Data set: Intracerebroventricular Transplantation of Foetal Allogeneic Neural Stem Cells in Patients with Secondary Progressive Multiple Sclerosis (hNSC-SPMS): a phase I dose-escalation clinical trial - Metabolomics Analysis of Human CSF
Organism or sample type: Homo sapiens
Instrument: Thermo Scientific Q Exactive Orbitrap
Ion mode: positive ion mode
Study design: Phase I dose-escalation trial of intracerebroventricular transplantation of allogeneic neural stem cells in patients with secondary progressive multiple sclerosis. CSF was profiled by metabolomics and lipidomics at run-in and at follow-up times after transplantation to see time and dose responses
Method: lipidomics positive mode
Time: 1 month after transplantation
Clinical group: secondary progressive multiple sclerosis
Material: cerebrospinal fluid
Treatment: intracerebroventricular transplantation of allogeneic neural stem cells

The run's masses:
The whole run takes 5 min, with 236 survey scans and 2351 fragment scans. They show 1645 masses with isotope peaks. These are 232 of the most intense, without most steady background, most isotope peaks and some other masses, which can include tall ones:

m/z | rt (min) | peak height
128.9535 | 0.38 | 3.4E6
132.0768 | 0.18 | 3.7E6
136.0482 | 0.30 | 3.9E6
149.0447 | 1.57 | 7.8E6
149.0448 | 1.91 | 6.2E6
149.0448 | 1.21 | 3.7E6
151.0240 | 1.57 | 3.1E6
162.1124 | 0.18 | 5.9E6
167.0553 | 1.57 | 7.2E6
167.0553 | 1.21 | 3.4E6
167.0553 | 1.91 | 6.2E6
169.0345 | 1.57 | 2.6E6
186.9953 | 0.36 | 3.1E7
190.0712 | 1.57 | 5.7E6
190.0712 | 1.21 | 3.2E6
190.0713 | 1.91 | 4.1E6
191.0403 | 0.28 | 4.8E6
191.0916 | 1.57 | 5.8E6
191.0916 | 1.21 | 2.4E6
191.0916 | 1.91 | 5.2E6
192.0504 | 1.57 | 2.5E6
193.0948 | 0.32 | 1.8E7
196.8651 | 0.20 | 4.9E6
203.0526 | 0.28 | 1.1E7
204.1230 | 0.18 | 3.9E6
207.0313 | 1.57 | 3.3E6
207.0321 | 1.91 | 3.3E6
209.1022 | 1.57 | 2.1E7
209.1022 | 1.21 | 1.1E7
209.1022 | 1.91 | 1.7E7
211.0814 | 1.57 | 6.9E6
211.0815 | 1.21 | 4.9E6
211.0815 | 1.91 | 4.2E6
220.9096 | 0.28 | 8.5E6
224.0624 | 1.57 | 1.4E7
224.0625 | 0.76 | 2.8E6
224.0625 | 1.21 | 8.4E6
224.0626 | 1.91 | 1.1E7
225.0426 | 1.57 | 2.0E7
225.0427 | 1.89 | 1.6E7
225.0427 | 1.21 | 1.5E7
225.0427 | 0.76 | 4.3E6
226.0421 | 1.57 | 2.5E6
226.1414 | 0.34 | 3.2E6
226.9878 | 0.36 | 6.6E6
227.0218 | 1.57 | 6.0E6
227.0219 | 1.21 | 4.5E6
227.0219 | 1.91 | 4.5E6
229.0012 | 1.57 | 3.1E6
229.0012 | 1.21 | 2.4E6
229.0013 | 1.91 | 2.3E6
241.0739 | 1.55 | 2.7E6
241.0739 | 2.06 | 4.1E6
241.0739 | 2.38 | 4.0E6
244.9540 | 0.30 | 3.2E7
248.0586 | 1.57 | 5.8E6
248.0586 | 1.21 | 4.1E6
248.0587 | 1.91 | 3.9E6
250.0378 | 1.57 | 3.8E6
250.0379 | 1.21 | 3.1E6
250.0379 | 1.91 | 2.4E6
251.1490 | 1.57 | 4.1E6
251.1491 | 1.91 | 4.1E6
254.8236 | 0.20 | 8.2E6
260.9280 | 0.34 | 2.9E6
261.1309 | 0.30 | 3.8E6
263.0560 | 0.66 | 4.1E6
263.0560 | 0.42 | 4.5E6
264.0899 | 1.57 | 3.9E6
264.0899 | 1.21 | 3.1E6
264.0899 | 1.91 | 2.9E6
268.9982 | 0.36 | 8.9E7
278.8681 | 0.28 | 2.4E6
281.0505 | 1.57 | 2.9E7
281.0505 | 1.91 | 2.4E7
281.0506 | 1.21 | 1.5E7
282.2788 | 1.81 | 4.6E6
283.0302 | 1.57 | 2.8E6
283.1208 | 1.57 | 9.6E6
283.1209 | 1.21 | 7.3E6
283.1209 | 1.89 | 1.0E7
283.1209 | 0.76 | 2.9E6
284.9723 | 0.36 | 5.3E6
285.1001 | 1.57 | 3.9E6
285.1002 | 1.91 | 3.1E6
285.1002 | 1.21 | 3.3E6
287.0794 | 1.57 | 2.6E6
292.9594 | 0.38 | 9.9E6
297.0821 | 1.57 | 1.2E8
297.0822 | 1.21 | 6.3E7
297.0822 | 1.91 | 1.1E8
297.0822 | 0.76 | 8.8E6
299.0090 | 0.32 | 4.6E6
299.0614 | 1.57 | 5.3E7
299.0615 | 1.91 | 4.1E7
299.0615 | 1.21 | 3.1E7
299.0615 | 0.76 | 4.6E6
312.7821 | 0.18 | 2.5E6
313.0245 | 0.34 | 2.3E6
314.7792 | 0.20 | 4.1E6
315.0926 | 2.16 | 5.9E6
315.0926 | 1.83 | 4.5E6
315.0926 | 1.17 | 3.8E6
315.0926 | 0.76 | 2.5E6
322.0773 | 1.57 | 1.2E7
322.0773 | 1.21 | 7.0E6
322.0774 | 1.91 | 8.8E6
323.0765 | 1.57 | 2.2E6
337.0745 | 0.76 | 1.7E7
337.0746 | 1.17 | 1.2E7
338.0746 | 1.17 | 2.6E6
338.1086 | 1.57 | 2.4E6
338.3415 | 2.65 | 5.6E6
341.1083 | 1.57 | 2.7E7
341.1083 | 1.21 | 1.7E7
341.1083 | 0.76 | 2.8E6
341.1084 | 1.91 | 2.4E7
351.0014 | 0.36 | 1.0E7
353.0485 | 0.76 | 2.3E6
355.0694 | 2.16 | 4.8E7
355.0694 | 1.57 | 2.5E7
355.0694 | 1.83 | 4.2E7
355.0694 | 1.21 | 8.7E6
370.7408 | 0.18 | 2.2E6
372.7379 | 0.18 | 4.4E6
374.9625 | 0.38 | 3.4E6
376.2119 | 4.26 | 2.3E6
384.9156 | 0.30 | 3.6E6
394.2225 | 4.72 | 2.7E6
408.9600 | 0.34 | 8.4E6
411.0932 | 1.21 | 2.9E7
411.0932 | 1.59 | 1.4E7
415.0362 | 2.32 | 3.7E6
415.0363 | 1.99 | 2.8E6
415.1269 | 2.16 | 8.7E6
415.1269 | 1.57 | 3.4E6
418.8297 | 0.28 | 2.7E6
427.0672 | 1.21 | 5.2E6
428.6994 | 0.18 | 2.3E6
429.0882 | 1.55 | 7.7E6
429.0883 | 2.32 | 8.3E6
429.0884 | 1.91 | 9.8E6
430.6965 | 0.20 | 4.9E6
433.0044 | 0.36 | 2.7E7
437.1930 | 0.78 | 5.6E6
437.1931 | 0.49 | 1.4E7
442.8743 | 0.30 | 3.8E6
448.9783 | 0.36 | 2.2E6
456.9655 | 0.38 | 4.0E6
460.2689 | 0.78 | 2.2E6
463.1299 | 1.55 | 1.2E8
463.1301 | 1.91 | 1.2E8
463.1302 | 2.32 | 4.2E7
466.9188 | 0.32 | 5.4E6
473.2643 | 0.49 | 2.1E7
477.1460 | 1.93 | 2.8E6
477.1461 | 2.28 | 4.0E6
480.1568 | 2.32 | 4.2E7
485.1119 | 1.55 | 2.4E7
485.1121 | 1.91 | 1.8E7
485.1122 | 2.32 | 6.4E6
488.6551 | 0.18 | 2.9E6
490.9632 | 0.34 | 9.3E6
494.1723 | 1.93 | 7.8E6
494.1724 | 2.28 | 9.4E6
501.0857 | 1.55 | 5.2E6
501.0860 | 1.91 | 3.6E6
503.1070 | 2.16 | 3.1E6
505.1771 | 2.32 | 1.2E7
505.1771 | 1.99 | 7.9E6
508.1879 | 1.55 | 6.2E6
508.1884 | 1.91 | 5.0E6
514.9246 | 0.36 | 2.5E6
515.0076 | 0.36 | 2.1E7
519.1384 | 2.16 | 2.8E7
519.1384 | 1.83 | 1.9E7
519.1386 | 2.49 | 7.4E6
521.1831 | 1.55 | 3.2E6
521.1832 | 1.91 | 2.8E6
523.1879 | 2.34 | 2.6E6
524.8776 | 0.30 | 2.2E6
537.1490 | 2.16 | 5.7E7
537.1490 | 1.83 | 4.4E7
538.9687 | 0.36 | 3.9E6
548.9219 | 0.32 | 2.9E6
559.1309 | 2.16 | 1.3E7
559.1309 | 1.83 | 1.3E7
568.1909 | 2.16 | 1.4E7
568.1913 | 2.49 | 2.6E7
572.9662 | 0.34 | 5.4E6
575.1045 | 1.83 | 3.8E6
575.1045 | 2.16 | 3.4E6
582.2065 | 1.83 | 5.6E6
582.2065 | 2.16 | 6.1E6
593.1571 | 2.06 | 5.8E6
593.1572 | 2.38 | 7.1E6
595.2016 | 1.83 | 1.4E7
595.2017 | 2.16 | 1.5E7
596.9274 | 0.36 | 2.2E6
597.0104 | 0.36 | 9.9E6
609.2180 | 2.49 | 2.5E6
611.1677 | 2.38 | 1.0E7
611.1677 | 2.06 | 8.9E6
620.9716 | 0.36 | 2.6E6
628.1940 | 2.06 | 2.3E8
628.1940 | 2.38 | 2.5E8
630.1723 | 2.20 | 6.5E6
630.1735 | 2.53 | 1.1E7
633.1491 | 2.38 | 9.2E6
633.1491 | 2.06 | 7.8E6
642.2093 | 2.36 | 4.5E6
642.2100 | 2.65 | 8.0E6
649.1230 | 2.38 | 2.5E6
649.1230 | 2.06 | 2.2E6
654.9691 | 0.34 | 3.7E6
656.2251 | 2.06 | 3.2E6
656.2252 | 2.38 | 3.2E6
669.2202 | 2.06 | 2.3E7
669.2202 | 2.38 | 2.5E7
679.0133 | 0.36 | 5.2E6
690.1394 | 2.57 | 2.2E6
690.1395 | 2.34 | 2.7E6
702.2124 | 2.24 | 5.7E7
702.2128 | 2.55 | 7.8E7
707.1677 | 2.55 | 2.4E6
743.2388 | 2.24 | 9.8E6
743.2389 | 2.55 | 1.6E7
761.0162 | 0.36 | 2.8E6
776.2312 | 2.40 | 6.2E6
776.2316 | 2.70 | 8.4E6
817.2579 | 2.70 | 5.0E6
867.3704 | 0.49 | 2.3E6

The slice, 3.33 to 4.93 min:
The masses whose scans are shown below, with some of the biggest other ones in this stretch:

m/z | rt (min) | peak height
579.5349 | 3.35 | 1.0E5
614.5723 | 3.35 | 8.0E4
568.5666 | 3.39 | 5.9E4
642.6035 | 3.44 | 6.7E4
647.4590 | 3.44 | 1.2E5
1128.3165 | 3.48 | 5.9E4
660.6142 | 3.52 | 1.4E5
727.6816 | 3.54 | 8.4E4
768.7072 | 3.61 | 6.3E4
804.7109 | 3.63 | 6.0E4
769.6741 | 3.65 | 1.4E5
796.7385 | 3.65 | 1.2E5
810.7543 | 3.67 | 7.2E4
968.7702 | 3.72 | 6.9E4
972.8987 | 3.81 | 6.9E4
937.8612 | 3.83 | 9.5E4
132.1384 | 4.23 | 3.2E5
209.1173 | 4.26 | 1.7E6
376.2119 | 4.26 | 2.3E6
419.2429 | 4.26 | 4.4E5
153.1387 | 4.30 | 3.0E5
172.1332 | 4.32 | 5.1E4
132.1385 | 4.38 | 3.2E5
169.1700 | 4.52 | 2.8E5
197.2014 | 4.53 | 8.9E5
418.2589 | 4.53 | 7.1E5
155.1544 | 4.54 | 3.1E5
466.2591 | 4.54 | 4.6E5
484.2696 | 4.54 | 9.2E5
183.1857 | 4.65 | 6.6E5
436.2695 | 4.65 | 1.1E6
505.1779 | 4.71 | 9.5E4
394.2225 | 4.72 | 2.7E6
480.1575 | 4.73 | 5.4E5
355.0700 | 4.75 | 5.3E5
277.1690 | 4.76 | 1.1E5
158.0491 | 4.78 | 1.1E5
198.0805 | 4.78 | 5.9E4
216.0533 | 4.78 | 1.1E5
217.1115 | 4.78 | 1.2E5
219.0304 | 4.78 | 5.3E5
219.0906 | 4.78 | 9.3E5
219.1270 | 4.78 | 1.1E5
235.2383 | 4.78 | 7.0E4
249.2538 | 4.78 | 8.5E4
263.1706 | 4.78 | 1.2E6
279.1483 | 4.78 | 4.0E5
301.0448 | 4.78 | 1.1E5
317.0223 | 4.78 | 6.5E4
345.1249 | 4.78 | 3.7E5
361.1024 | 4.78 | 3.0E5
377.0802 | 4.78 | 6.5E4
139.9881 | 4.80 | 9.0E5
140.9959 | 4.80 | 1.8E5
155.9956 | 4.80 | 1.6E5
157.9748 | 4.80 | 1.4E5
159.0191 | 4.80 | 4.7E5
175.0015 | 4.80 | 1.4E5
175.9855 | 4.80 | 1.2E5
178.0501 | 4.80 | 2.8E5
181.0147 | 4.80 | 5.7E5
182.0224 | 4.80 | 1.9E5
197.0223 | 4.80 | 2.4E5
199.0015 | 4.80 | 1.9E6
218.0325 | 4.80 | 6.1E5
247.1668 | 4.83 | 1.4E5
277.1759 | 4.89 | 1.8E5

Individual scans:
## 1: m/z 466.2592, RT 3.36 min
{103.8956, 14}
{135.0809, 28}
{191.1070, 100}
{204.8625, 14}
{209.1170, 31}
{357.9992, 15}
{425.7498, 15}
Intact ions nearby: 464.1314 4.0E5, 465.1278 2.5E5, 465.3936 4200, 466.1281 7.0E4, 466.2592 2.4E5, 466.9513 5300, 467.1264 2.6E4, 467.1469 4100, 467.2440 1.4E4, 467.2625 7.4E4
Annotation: Likely formula C28H32O5 ([M+NH4]+, ion C28H36NO5+).
Peak assignments:
m/z 135.0809 C9H11O+
m/z 191.1070 C12H15O2+
m/z 209.1170 C12H17O3+
Ranked candidates for C28H32O5 [M+NH4]+:
CC(C)(c1ccc(OCC(O)COCc2ccccc2)cc1)c1ccc(OCC2CO2)cc1 (in silico): 19%
none of these: 81%

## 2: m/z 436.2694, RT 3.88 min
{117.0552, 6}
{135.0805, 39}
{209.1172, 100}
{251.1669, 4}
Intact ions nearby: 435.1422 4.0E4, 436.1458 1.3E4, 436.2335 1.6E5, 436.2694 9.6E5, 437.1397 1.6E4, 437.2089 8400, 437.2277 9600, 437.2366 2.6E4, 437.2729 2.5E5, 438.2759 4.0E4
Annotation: Likely CC(C)OCC(O)COc1ccc(C(C)(C)c2ccc(OCC(O)CO)cc2)cc1 (C24H34O6, [M+NH4]+).
Peak assignments:
m/z 117.0552 C5H9O3+
m/z 135.0805 C9H11O+
m/z 209.1172 C12H17O3+
Ranked candidates for C24H34O6 [M+NH4]+:
CC(C)OCC(O)COc1ccc(C(C)(C)c2ccc(OCC(O)CO)cc2)cc1: 78%
none of these: 22%

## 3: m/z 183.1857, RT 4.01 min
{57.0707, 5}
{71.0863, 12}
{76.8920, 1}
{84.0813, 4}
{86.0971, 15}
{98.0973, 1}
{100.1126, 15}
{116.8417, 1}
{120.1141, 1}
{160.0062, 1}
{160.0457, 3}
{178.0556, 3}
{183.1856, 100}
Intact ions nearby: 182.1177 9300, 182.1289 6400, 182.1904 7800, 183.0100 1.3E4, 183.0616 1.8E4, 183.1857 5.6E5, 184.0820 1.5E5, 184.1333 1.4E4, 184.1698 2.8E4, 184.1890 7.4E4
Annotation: Composition C11H23N2+; not identified further.
Peak assignments:
m/z 57.0707 C4H9+
m/z 71.0863 C5H11+
m/z 84.0813 C5H10N+ loss of C6H13N
m/z 86.0971 C5H12N+ loss of C6H11N
m/z 98.0973 C6H12N+ loss of C5H11N
m/z 100.1126 C6H14N+ loss of C5H9N
m/z 183.1856 C11H23N2+ (precursor)

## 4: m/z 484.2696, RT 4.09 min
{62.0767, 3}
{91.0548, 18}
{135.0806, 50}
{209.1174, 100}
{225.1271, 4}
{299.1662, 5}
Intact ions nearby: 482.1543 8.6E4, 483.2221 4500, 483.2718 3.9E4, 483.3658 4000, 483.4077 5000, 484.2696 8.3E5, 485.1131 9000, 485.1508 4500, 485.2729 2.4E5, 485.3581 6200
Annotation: Likely formula C28H34O6 ([M+NH4]+, ion C28H38NO6+).
Peak assignments:
m/z 91.0548 C7H7+
m/z 135.0806 C9H11O+
m/z 209.1174 C12H17O3+
m/z 299.1662 C19H23O3+
Ranked candidates for C28H34O6 [M+NH4]+:
CC(C)(c1ccc(OCC(O)CO)cc1)c1ccc(OCC(O)COCc2ccccc2)cc1 (in silico): 22%
none of these: 78%

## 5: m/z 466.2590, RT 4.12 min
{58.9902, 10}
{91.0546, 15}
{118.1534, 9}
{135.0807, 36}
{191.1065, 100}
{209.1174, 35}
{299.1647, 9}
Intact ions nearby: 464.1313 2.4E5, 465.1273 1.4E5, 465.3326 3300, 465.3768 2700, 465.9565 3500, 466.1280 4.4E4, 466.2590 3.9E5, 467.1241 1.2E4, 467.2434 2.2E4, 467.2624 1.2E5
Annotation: Likely formula C28H32O5 ([M+NH4]+, ion C28H36NO5+). Class: Benzene and substituted derivatives.
Peak assignments:
m/z 91.0546 C7H7+
m/z 135.0807 C9H11O+
m/z 191.1065 C12H15O2+
m/z 209.1174 C12H17O3+
m/z 299.1647 C19H23O3+
Ranked candidates for C28H32O5 [M+NH4]+:
CC(C)(c1ccc(OCC(O)COCc2ccccc2)cc1)c1ccc(OCC2CO2)cc1 (in silico): 19%
none of these: 81%

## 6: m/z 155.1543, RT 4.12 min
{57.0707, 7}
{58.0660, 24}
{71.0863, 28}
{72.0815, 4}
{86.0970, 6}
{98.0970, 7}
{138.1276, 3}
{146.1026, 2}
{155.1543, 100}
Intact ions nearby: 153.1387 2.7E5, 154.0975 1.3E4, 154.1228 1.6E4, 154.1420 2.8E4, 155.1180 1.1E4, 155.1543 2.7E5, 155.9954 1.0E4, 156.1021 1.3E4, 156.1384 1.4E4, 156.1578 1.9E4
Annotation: Likely formula C9H18N2 ([M+H]+, ion C9H19N2+).
Peak assignments:
m/z 57.0707 C4H9+ loss of C5H10N2
m/z 58.0660 C3H8N+ loss of C6H11N
m/z 71.0863 C5H11+ loss of C4H8N2
m/z 72.0815 C4H10N+ loss of C5H9N
m/z 86.0970 C5H12N+ loss of C4H7N
m/z 98.0970 C6H12N+ loss of C3H7N
m/z 138.1276 C9H16N+ loss of NH3
m/z 155.1543 C9H19N2+ (precursor)

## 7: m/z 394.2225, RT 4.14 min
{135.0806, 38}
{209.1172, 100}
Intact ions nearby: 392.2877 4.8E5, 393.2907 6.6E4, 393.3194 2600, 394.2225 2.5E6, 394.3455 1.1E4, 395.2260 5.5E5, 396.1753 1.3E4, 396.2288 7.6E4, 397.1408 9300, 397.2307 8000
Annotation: Bisphenol A bis(2,3-dihydroxypropyl) ether, CC(C)(c1ccc(OCC(O)CO)cc1)c1ccc(OCC(O)CO)cc1; C21H28O6, [M+NH4]+. No standard was run.
Peak assignments:
m/z 135.0806 C9H11O+
m/z 209.1172 C12H17O3+
Ranked candidates for C21H28O6 [M+NH4]+:
Bisphenol A bis(2,3-dihydroxypropyl) ether, CC(C)(c1ccc(OCC(O)CO)cc1)c1ccc(OCC(O)CO)cc1: 90%
none of these: 10%

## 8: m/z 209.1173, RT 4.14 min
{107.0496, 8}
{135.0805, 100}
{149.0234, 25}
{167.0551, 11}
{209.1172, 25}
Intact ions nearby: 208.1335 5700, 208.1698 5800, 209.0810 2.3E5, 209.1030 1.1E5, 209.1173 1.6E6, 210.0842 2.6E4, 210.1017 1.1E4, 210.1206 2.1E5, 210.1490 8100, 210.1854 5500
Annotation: Composition C12H17O3+; not identified further. Possibly formed in the source.
Peak assignments:
m/z 107.0496 C7H7O+
m/z 135.0805 C9H11O+ loss of C3H6O2
m/z 209.1172 C12H17O3+ (precursor)

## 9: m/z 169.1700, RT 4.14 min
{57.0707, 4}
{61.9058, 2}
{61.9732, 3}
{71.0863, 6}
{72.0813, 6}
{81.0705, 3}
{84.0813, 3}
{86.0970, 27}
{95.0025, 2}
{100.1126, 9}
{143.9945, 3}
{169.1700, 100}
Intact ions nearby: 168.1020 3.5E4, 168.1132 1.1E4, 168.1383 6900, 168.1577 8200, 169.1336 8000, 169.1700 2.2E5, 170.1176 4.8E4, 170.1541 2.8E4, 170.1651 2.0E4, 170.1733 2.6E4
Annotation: Composition C10H21N2+; not identified further.
Peak assignments:
m/z 57.0707 C4H9+
m/z 71.0863 C5H11+ loss of C5H10N2
m/z 72.0813 C4H10N+ loss of C6H11N
m/z 81.0705 C6H9+ loss of C4H12N2
m/z 84.0813 C5H10N+ loss of C5H11N
m/z 86.0970 C5H12N+ loss of C5H9N
m/z 100.1126 C6H14N+ loss of C4H7N
m/z 169.1700 C10H21N2+ (precursor)

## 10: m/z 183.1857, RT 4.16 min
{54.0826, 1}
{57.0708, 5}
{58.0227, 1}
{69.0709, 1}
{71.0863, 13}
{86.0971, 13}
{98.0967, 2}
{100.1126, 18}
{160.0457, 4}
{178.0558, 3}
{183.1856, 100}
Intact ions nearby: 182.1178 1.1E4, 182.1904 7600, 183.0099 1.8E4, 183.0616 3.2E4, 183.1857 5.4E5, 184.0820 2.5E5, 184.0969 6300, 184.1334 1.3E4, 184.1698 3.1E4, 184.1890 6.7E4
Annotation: Composition C11H23N2+; not identified further.
Peak assignments:
m/z 57.0708 C4H9+
m/z 69.0709 C5H9+
m/z 71.0863 C5H11+
m/z 86.0971 C5H12N+ loss of C6H11N
m/z 98.0967 C6H12N+ loss of C5H11N
m/z 100.1126 C6H14N+ loss of C5H9N
m/z 183.1856 C11H23N2+ (precursor)

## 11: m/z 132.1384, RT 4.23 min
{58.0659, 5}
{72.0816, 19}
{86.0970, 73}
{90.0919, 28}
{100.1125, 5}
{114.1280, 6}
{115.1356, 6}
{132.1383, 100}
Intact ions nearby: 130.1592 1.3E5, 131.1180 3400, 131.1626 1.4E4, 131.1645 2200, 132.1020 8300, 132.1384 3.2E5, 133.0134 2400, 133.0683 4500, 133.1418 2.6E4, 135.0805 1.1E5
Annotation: Composition C7H18NO+; not identified further.
Peak assignments:
m/z 58.0659 C3H8N+ loss of C4H10O
m/z 72.0816 C4H10N+ loss of C3H8O
m/z 86.0970 C5H12N+ loss of C2H6O
m/z 90.0919 C4H12NO+ loss of C3H6
m/z 100.1125 C6H14N+ loss of CH4O
m/z 114.1280 C7H16N+ loss of H2O
m/z 132.1383 C7H18NO+ (precursor)

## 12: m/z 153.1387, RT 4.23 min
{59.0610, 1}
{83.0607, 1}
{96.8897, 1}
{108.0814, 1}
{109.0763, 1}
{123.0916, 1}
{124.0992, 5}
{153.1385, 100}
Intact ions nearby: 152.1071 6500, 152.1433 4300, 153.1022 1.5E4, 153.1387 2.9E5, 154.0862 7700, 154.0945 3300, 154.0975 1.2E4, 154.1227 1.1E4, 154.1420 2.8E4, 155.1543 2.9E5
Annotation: Composition C9H17N2+; not identified further.
Peak assignments:
m/z 59.0610 C2H7N2+ loss of C7H10
m/z 83.0607 C4H7N2+ loss of C5H10
m/z 108.0814 C7H10N+ loss of C2H7N
m/z 109.0763 C6H9N2+ loss of C3H8
m/z 123.0916 C7H11N2+ loss of C2H6
m/z 153.1385 C9H17N2+ (precursor)

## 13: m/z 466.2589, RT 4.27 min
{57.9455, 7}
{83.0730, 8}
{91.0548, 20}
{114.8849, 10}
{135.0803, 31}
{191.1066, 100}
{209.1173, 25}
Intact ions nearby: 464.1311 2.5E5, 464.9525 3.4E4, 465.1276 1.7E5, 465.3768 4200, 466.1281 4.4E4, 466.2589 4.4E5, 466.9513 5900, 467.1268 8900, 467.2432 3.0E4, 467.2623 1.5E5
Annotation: Likely formula C28H32O5 ([M+NH4]+, ion C28H36NO5+).
Peak assignments:
m/z 91.0548 C7H7+
m/z 135.0803 C9H11O+
m/z 191.1066 C12H15O2+
m/z 209.1173 C12H17O3+
Ranked candidates for C28H32O5 [M+NH4]+:
CC(C)(c1ccc(OCC(O)COCc2ccccc2)cc1)c1ccc(OCC2CO2)cc1 (in silico): 19%
none of these: 81%

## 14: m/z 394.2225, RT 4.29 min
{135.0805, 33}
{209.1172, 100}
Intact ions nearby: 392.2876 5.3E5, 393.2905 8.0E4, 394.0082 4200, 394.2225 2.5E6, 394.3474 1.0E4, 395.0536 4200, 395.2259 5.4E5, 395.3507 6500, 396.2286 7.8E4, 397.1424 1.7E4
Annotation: Bisphenol A bis(2,3-dihydroxypropyl) ether, CC(C)(c1ccc(OCC(O)CO)cc1)c1ccc(OCC(O)CO)cc1; C21H28O6, [M+NH4]+. No standard was run.
Peak assignments:
m/z 135.0805 C9H11O+
m/z 209.1172 C12H17O3+
Ranked candidates for C21H28O6 [M+NH4]+:
Bisphenol A bis(2,3-dihydroxypropyl) ether, CC(C)(c1ccc(OCC(O)CO)cc1)c1ccc(OCC(O)CO)cc1: 93%
none of these: 7%

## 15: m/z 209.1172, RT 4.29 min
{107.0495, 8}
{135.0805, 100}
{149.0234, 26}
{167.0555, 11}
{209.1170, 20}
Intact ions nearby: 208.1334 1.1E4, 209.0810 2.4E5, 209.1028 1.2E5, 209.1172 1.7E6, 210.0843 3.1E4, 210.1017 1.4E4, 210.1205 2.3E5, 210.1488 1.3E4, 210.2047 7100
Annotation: Composition C12H17O3+; not identified further. Possibly formed in the source.
Peak assignments:
m/z 107.0495 C7H7O+
m/z 135.0805 C9H11O+ loss of C3H6O2
m/z 209.1170 C12H17O3+ (precursor)

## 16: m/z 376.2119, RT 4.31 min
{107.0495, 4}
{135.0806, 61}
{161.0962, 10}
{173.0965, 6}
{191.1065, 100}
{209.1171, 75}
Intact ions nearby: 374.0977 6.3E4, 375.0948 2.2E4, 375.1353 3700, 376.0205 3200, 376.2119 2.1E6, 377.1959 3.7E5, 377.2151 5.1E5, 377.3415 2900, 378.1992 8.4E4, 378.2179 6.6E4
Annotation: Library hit: Bisphenol A (2,3-dihydroxypropyl) glycidyl ether; C21H26O5; [M+NH4]+; CC(C)(c1ccc(OCC(O)CO)cc1)c1ccc(OCC2CO2)cc1.
Peak assignments:
m/z 135.0806 C9H11O+
m/z 161.0962 C11H13O+
m/z 173.0965 C12H13O+
m/z 191.1065 C12H15O2+
m/z 209.1171 C12H17O3+

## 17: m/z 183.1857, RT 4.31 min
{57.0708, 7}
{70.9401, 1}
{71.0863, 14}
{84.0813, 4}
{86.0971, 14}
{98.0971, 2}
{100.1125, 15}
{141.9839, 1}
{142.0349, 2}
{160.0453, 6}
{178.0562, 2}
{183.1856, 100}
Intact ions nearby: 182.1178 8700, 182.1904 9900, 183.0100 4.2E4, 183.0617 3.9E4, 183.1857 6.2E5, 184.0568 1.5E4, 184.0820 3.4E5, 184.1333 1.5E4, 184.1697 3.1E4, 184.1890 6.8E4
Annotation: Composition C11H23N2+; not identified further.
Peak assignments:
m/z 57.0708 C4H9+
m/z 71.0863 C5H11+
m/z 84.0813 C5H10N+ loss of C6H13N
m/z 86.0971 C5H12N+ loss of C6H11N
m/z 98.0971 C6H12N+ loss of C5H11N
m/z 100.1125 C6H14N+ loss of C5H9N
m/z 183.1856 C11H23N2+ (precursor)

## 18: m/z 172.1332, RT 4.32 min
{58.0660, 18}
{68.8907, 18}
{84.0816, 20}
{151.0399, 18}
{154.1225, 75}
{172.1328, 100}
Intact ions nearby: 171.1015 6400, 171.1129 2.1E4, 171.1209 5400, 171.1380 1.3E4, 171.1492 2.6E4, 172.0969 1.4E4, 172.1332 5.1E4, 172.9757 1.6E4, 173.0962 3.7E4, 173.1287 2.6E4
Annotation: Composition C9H18NO2+; not identified further.
Peak assignments:
m/z 58.0660 C3H8N+
m/z 84.0816 C5H10N+ loss of C4H8O2
m/z 154.1225 C9H16NO+ loss of H2O
m/z 172.1328 C9H18NO2+ (precursor)
Ranked candidates for C9H17NO2 [M+H]+:
3-(2-hydroxypropyl)-1-methylpiperidin-4-one, CC(O)CC1CN(C)CCC1=O: 7%
4-(dimethylamino)-6-methyl-3-methylideneoxan-2-ol, C=C1C(O)OC(C)CC1N(C)C: 5%
3-methyl-1,2,3,5,6,7,8,8a-octahydroindolizine-1,2-diol, CC1C(O)C(O)C2CCCCN12: 4%
none of these: 84%

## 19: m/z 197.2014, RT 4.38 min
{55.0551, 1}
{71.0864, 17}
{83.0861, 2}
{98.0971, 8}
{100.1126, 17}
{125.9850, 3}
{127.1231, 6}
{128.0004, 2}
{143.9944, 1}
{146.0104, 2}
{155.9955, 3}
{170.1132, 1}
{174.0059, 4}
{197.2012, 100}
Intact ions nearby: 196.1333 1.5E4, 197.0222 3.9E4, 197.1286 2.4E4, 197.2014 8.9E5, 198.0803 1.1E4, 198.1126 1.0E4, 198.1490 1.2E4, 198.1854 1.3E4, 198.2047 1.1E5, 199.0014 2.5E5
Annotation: Composition C12H25N2+; not identified further.
Peak assignments:
m/z 55.0551 C4H7+
m/z 71.0864 C5H11+
m/z 83.0861 C6H11+
m/z 98.0971 C6H12N+ loss of C6H13N
m/z 100.1126 C6H14N+ loss of C6H11N
m/z 127.1231 C7H15N2+ loss of C5H10
m/z 197.2012 C12H25N2+ (precursor)

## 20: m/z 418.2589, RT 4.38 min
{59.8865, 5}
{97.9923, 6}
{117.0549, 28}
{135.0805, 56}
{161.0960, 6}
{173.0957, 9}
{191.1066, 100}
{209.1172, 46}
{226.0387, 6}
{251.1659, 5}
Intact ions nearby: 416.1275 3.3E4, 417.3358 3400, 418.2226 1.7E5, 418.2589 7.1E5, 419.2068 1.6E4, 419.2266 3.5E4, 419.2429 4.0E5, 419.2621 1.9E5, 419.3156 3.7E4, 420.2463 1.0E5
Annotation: Composition C24H36NO5+; not identified further.
Peak assignments:
m/z 117.0549 C5H9O3+
m/z 135.0805 C9H11O+
m/z 161.0960 C11H13O+
m/z 173.0957 C12H13O+
m/z 191.1066 C12H15O2+
m/z 209.1172 C12H17O3+
m/z 251.1659 C15H23O3+

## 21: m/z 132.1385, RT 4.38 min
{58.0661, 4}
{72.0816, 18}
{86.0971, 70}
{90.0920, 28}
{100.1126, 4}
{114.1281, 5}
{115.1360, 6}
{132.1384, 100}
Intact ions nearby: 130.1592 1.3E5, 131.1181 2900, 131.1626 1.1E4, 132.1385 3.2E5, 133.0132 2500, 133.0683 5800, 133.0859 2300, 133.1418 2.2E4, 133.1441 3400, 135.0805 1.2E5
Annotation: Composition C7H18NO+; not identified further.
Peak assignments:
m/z 58.0661 C3H8N+ loss of C4H10O
m/z 72.0816 C4H10N+ loss of C3H8O
m/z 86.0971 C5H12N+ loss of C2H6O
m/z 90.0920 C4H12NO+ loss of C3H6
m/z 100.1126 C6H14N+ loss of CH4O
m/z 114.1281 C7H16N+ loss of H2O
m/z 132.1384 C7H18NO+ (precursor)

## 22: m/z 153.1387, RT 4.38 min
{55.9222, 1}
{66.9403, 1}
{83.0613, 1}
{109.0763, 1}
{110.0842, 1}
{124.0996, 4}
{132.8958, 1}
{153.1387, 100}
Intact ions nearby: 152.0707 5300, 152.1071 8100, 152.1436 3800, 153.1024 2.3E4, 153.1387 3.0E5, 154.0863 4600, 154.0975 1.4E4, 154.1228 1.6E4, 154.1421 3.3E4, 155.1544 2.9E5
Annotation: Composition C9H17N2+; not identified further.
Peak assignments:
m/z 83.0613 C4H7N2+ loss of C5H10
m/z 109.0763 C6H9N2+ loss of C3H8
m/z 153.1387 C9H17N2+ (precursor)

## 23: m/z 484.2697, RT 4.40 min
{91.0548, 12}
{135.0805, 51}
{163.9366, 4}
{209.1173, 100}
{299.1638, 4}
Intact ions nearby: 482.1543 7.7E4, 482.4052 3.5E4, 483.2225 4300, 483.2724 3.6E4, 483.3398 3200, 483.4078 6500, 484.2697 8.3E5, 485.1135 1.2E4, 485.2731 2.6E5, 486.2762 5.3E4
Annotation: Likely formula C28H34O6 ([M+NH4]+, ion C28H38NO6+). Class: Benzene and substituted derivatives.
Peak assignments:
m/z 91.0548 C7H7+
m/z 135.0805 C9H11O+
m/z 209.1173 C12H17O3+
Ranked candidates for C28H34O6 [M+NH4]+:
CC(C)(c1ccc(OCC(O)CO)cc1)c1ccc(OCC(O)COCc2ccccc2)cc1 (in silico): 22%
none of these: 78%

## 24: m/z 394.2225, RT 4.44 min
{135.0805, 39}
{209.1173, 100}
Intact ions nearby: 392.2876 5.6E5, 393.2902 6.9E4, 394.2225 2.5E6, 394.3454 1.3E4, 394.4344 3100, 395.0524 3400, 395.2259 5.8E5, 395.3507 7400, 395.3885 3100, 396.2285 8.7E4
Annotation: Bisphenol A bis(2,3-dihydroxypropyl) ether, CC(C)(c1ccc(OCC(O)CO)cc1)c1ccc(OCC(O)CO)cc1; C21H28O6, [M+NH4]+. No standard was run.
Peak assignments:
m/z 135.0805 C9H11O+
m/z 209.1173 C12H17O3+
Ranked candidates for C21H28O6 [M+NH4]+:
Bisphenol A bis(2,3-dihydroxypropyl) ether, CC(C)(c1ccc(OCC(O)CO)cc1)c1ccc(OCC(O)CO)cc1: 93%
none of these: 7%

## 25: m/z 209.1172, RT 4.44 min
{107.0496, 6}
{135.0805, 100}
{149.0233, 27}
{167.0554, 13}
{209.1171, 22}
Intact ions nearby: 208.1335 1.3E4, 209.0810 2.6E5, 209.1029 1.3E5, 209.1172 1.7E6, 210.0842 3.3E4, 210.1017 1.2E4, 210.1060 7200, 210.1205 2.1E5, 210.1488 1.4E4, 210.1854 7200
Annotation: Comes out with scan 16, whose fragments include this mass, so it may be a piece formed before the scan. Going by this scan only: Composition C12H17O3+; not identified further. Possibly formed in the source.
Peak assignments:
m/z 107.0496 C7H7O+
m/z 135.0805 C9H11O+ loss of C3H6O2
m/z 209.1171 C12H17O3+ (precursor)

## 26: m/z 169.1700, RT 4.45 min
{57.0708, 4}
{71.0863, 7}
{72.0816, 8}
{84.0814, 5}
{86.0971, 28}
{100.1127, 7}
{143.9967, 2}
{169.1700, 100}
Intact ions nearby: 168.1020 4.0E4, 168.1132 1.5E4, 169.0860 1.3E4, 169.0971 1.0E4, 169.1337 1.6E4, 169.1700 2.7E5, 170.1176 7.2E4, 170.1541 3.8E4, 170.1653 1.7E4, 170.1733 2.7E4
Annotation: Composition C10H21N2+; not identified further.
Peak assignments:
m/z 57.0708 C4H9+
m/z 71.0863 C5H11+ loss of C5H10N2
m/z 72.0816 C4H10N+ loss of C6H11N
m/z 84.0814 C5H10N+ loss of C5H11N
m/z 86.0971 C5H12N+ loss of C5H9N
m/z 100.1127 C6H14N+ loss of C4H7N
m/z 169.1700 C10H21N2+ (precursor)

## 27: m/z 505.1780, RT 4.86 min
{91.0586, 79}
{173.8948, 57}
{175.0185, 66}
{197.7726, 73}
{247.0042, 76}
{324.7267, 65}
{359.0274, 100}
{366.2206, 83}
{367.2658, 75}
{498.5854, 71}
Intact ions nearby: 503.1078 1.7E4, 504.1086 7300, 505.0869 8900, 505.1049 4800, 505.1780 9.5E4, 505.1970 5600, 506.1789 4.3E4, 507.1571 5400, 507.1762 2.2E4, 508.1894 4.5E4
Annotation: Reads as siloxane background ion. This scan alone may not settle the call.

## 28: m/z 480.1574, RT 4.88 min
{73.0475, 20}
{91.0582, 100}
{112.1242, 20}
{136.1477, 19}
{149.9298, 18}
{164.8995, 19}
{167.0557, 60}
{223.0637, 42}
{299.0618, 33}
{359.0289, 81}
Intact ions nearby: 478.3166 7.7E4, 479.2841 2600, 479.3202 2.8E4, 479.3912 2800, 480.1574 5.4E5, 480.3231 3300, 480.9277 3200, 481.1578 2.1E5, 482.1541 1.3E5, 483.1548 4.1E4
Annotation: Reads as siloxane background ion.

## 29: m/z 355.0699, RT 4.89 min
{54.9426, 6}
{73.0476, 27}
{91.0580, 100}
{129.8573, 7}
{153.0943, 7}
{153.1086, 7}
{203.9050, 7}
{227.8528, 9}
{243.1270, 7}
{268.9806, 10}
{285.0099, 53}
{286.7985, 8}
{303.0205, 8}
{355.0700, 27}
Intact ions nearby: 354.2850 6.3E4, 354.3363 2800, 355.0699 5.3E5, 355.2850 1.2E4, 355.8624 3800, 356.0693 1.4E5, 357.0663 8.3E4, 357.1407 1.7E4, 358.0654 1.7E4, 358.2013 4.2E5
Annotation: Reads as siloxane background ion.

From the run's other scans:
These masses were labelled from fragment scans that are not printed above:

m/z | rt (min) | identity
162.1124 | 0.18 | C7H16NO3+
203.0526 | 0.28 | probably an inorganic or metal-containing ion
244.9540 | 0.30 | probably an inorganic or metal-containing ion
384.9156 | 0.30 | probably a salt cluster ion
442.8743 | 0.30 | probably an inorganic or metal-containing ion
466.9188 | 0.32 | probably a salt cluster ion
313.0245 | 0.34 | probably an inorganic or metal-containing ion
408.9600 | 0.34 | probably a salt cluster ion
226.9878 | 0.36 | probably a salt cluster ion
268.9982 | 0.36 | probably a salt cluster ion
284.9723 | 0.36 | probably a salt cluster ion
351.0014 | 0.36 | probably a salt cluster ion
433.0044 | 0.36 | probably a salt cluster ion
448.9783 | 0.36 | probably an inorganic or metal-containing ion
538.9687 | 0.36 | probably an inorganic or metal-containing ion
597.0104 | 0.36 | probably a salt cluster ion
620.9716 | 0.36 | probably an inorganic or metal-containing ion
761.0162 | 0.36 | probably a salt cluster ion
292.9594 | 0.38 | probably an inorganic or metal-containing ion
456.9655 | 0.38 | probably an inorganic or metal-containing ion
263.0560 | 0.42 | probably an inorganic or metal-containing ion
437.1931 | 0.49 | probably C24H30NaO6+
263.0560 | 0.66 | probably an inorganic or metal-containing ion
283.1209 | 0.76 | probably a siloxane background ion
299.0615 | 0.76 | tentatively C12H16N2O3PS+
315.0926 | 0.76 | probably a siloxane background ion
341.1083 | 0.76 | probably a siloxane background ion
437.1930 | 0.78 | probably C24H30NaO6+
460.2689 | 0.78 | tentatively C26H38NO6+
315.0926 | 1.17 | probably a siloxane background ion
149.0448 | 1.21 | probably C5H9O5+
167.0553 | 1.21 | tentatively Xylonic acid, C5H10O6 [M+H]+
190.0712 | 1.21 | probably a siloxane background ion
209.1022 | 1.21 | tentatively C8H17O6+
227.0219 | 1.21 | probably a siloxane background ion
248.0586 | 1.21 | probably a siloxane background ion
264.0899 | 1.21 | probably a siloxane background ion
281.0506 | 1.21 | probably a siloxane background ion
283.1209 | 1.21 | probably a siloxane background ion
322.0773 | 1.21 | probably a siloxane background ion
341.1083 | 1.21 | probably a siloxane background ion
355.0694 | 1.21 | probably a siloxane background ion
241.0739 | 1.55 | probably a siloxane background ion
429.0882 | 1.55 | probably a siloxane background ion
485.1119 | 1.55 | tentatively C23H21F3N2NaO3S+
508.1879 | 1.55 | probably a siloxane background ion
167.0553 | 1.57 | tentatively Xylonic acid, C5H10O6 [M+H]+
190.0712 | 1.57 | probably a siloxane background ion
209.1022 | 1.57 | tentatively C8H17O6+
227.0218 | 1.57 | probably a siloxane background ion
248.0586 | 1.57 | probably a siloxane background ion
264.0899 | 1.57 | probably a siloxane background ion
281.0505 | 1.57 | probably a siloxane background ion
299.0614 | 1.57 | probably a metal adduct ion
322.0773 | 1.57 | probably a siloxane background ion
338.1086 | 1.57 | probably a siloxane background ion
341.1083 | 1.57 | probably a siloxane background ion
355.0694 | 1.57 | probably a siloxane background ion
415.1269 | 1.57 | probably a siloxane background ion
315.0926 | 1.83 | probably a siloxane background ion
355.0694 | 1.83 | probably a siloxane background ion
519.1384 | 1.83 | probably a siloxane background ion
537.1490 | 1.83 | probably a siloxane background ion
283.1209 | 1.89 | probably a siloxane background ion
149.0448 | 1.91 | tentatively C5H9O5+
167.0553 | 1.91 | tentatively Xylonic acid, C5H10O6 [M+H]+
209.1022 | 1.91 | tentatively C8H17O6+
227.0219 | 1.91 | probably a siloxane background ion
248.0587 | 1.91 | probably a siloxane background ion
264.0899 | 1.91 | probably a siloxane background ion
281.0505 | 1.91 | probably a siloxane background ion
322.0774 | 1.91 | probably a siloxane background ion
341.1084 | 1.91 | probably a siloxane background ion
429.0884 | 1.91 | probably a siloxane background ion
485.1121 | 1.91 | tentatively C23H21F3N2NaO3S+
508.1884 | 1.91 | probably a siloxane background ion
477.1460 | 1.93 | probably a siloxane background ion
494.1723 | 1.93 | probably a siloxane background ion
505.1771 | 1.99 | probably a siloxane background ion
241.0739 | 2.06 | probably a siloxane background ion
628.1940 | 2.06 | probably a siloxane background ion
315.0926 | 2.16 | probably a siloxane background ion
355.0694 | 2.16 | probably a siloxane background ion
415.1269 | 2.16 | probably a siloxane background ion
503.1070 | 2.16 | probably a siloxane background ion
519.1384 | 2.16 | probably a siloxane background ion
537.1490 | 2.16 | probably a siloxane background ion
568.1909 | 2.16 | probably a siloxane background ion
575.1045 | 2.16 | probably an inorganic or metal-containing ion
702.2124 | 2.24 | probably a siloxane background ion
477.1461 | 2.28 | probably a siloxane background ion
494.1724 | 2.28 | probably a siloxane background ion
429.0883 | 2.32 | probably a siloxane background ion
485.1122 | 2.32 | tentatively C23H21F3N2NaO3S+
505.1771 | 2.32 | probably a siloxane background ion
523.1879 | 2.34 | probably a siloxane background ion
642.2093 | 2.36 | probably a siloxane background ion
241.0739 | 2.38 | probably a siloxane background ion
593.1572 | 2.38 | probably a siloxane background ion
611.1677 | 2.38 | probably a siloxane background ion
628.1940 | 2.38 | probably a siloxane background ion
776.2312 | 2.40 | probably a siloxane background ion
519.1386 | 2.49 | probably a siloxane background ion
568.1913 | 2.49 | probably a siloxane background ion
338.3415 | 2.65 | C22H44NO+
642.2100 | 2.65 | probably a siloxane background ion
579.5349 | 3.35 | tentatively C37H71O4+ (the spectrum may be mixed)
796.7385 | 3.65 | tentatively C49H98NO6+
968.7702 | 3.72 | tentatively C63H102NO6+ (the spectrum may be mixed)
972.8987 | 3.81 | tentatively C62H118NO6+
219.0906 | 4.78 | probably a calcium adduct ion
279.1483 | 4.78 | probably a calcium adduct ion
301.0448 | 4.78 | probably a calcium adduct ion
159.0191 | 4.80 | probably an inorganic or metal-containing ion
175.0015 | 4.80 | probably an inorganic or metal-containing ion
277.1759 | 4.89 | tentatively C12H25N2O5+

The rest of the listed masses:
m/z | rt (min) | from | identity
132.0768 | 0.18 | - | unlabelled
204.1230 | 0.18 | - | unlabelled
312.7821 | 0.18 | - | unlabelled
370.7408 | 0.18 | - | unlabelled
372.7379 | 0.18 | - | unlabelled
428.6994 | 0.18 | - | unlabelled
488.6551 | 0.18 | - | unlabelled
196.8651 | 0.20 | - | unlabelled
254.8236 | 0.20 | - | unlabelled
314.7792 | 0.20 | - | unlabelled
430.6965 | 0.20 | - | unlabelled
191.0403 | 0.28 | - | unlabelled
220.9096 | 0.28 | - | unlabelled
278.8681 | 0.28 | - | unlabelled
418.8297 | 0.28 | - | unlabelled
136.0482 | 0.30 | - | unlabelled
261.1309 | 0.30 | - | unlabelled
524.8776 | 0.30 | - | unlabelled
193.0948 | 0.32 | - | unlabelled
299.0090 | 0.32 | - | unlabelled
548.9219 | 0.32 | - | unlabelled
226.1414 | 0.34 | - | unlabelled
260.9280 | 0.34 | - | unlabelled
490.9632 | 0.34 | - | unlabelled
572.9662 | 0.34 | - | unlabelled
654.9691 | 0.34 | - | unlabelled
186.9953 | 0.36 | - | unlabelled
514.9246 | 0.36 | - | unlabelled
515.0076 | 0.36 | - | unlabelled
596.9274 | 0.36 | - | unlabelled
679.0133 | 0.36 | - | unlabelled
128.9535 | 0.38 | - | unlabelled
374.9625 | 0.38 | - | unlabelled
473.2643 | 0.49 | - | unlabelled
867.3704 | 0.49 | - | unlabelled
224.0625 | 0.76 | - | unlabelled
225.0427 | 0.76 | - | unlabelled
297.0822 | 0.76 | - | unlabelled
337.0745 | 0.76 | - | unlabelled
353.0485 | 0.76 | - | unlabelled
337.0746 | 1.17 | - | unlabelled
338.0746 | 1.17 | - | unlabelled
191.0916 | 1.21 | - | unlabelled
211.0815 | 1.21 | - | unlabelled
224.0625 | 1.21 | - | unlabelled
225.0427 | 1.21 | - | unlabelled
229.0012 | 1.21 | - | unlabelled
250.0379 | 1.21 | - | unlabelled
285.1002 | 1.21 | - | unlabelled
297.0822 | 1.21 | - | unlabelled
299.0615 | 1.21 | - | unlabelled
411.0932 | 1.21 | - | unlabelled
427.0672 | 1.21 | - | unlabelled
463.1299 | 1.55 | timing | probably [M+H]+ of the molecule that gives 485.1119 (tentatively C23H21F3N2O3S)
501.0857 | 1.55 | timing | probably [M+K]+ of the molecule that gives 485.1119 (tentatively C23H21F3N2O3S)
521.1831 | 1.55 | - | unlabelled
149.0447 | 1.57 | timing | probably [M+H-H2O]+ of the molecule that gives 167.0553 (tentatively Xylonic acid)
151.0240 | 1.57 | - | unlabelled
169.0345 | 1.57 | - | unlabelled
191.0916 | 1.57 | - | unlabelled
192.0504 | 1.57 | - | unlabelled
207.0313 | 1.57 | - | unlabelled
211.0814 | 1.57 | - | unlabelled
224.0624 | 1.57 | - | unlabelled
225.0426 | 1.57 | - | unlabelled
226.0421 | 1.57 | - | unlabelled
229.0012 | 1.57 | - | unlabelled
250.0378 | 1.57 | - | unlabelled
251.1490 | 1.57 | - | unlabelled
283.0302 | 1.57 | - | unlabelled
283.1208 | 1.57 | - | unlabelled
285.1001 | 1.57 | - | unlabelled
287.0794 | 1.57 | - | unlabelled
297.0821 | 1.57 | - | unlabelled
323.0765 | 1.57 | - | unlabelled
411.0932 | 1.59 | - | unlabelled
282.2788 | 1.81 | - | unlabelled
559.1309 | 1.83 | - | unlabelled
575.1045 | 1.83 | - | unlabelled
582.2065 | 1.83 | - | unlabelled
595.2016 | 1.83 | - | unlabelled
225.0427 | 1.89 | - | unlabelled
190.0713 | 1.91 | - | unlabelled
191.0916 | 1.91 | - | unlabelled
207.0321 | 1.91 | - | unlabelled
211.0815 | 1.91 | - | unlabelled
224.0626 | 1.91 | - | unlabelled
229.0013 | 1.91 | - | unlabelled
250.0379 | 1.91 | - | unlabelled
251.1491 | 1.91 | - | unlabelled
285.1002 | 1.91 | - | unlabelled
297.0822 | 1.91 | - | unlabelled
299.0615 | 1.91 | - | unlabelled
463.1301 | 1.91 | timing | probably [M+H]+ of the molecule that gives 485.1121 (tentatively C23H21F3N2O3S)
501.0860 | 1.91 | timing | probably [M+K]+ of the molecule that gives 485.1121 (tentatively C23H21F3N2O3S)
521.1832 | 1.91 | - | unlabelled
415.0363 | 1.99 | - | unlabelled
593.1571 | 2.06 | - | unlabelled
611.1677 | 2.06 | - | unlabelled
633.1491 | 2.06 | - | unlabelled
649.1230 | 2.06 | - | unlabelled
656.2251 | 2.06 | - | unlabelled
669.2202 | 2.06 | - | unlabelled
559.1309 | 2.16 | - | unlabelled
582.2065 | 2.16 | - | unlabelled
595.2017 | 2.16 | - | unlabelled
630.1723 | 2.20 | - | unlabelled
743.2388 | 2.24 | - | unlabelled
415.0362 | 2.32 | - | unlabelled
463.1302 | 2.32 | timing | probably [M+H]+ of the molecule that gives 485.1122 (tentatively C23H21F3N2O3S)
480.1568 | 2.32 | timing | probably [M+NH4]+ of the molecule that gives 485.1122 (tentatively C23H21F3N2O3S)
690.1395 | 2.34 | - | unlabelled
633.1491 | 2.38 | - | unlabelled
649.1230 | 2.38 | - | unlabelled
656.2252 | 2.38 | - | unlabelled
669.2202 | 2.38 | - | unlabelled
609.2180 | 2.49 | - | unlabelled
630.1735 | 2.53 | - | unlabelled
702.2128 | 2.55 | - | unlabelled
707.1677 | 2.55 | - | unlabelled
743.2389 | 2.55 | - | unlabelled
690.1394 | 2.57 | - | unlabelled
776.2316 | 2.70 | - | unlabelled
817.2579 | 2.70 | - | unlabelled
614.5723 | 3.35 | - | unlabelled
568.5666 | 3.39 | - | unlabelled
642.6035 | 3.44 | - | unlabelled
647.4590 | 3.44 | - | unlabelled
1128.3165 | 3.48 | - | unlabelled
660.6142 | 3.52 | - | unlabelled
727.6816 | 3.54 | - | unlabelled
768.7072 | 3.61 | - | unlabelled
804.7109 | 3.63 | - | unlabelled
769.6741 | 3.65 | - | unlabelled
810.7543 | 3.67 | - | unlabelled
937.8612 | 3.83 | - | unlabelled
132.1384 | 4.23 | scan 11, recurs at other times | C7H18NO+ (perhaps background, or a peak's tail)
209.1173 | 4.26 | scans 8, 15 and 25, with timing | C12H17O3+, probably an in-source fragment of the molecule that gives 376.2119 (C21H26O5), usually a lab contaminant
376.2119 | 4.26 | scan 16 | putatively Bisphenol A (2,3-dihydroxypropyl) glycidyl ether, C21H26O5 [M+NH4]+, usually a lab contaminant
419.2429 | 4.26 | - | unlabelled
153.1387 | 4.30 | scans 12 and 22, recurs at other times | C9H17N2+ (perhaps background, or a peak's tail)
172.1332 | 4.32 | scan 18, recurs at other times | C9H18NO2+ (perhaps background, or a peak's tail)
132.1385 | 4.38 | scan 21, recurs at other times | C7H18NO+ (perhaps background, or a peak's tail)
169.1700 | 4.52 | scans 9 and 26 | C10H21N2+
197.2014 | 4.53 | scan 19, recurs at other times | C12H25N2+ (perhaps background, or a peak's tail)
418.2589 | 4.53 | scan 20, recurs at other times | C24H36NO5+ (perhaps background, or a peak's tail)
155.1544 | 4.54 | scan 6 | probably C9H18N2 [M+H]+
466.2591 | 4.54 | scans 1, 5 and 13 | probably C28H32O5 [M+NH4]+
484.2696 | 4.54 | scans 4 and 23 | probably C28H34O6 [M+NH4]+
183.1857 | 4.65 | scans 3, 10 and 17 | C11H23N2+
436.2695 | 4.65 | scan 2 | likely CC(C)OCC(O)COc1ccc(C(C)(C)c2ccc(OCC(O)CO)cc2)cc1, C24H34O6 [M+NH4]+, usually a lab contaminant
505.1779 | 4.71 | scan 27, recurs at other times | probably a siloxane background ion (perhaps background, or a peak's tail)
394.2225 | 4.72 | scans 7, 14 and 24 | Bisphenol A bis(2,3-dihydroxypropyl) ether, C21H28O6 [M+NH4]+, usually a lab contaminant
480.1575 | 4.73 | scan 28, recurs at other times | probably a siloxane background ion (perhaps background, or a peak's tail)
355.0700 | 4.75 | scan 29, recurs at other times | probably a siloxane background ion (perhaps background, or a peak's tail)
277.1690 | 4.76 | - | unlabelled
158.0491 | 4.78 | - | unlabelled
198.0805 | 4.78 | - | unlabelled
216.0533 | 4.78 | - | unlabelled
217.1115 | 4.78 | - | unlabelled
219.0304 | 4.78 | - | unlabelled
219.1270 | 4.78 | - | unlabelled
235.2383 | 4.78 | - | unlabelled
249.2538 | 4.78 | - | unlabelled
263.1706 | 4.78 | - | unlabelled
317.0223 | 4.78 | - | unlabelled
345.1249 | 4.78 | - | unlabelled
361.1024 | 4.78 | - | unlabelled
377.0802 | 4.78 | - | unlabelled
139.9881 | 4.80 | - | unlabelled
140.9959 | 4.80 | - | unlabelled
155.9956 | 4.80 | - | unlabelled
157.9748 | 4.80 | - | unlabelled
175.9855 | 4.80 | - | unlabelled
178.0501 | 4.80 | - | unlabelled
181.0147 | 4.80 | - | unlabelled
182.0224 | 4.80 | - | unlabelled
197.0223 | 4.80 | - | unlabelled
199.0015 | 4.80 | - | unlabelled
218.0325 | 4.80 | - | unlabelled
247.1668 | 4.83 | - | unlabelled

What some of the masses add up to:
- At 1.55 min, 3 masses probably come from one molecule, C23H21F3N2O3S: 485.1119 [M+Na]+, 463.1299 [M+H]+ and 501.0857 [M+K]+.
- At 1.57 min, 2 masses probably come from one molecule, tentatively Xylonic acid (C5H10O6): 167.0553 [M+H]+ and 149.0447 [M+H-H2O]+.
- At 1.91 min, 3 masses probably come from one molecule, C23H21F3N2O3S: 485.1121 [M+Na]+, 463.1301 [M+H]+ and 501.0860 [M+K]+.
- At 2.32 min, 3 masses probably come from one molecule, C23H21F3N2O3S: 485.1122 [M+Na]+, 463.1302 [M+H]+ and 480.1568 [M+NH4]+.
- At 4.26 min, 2 masses probably come from one molecule, putatively Bisphenol A (2,3-dihydroxypropyl) glycidyl ether (C21H26O5), usually a lab contaminant: 376.2119 [M+NH4]+ and 209.1173 fragment.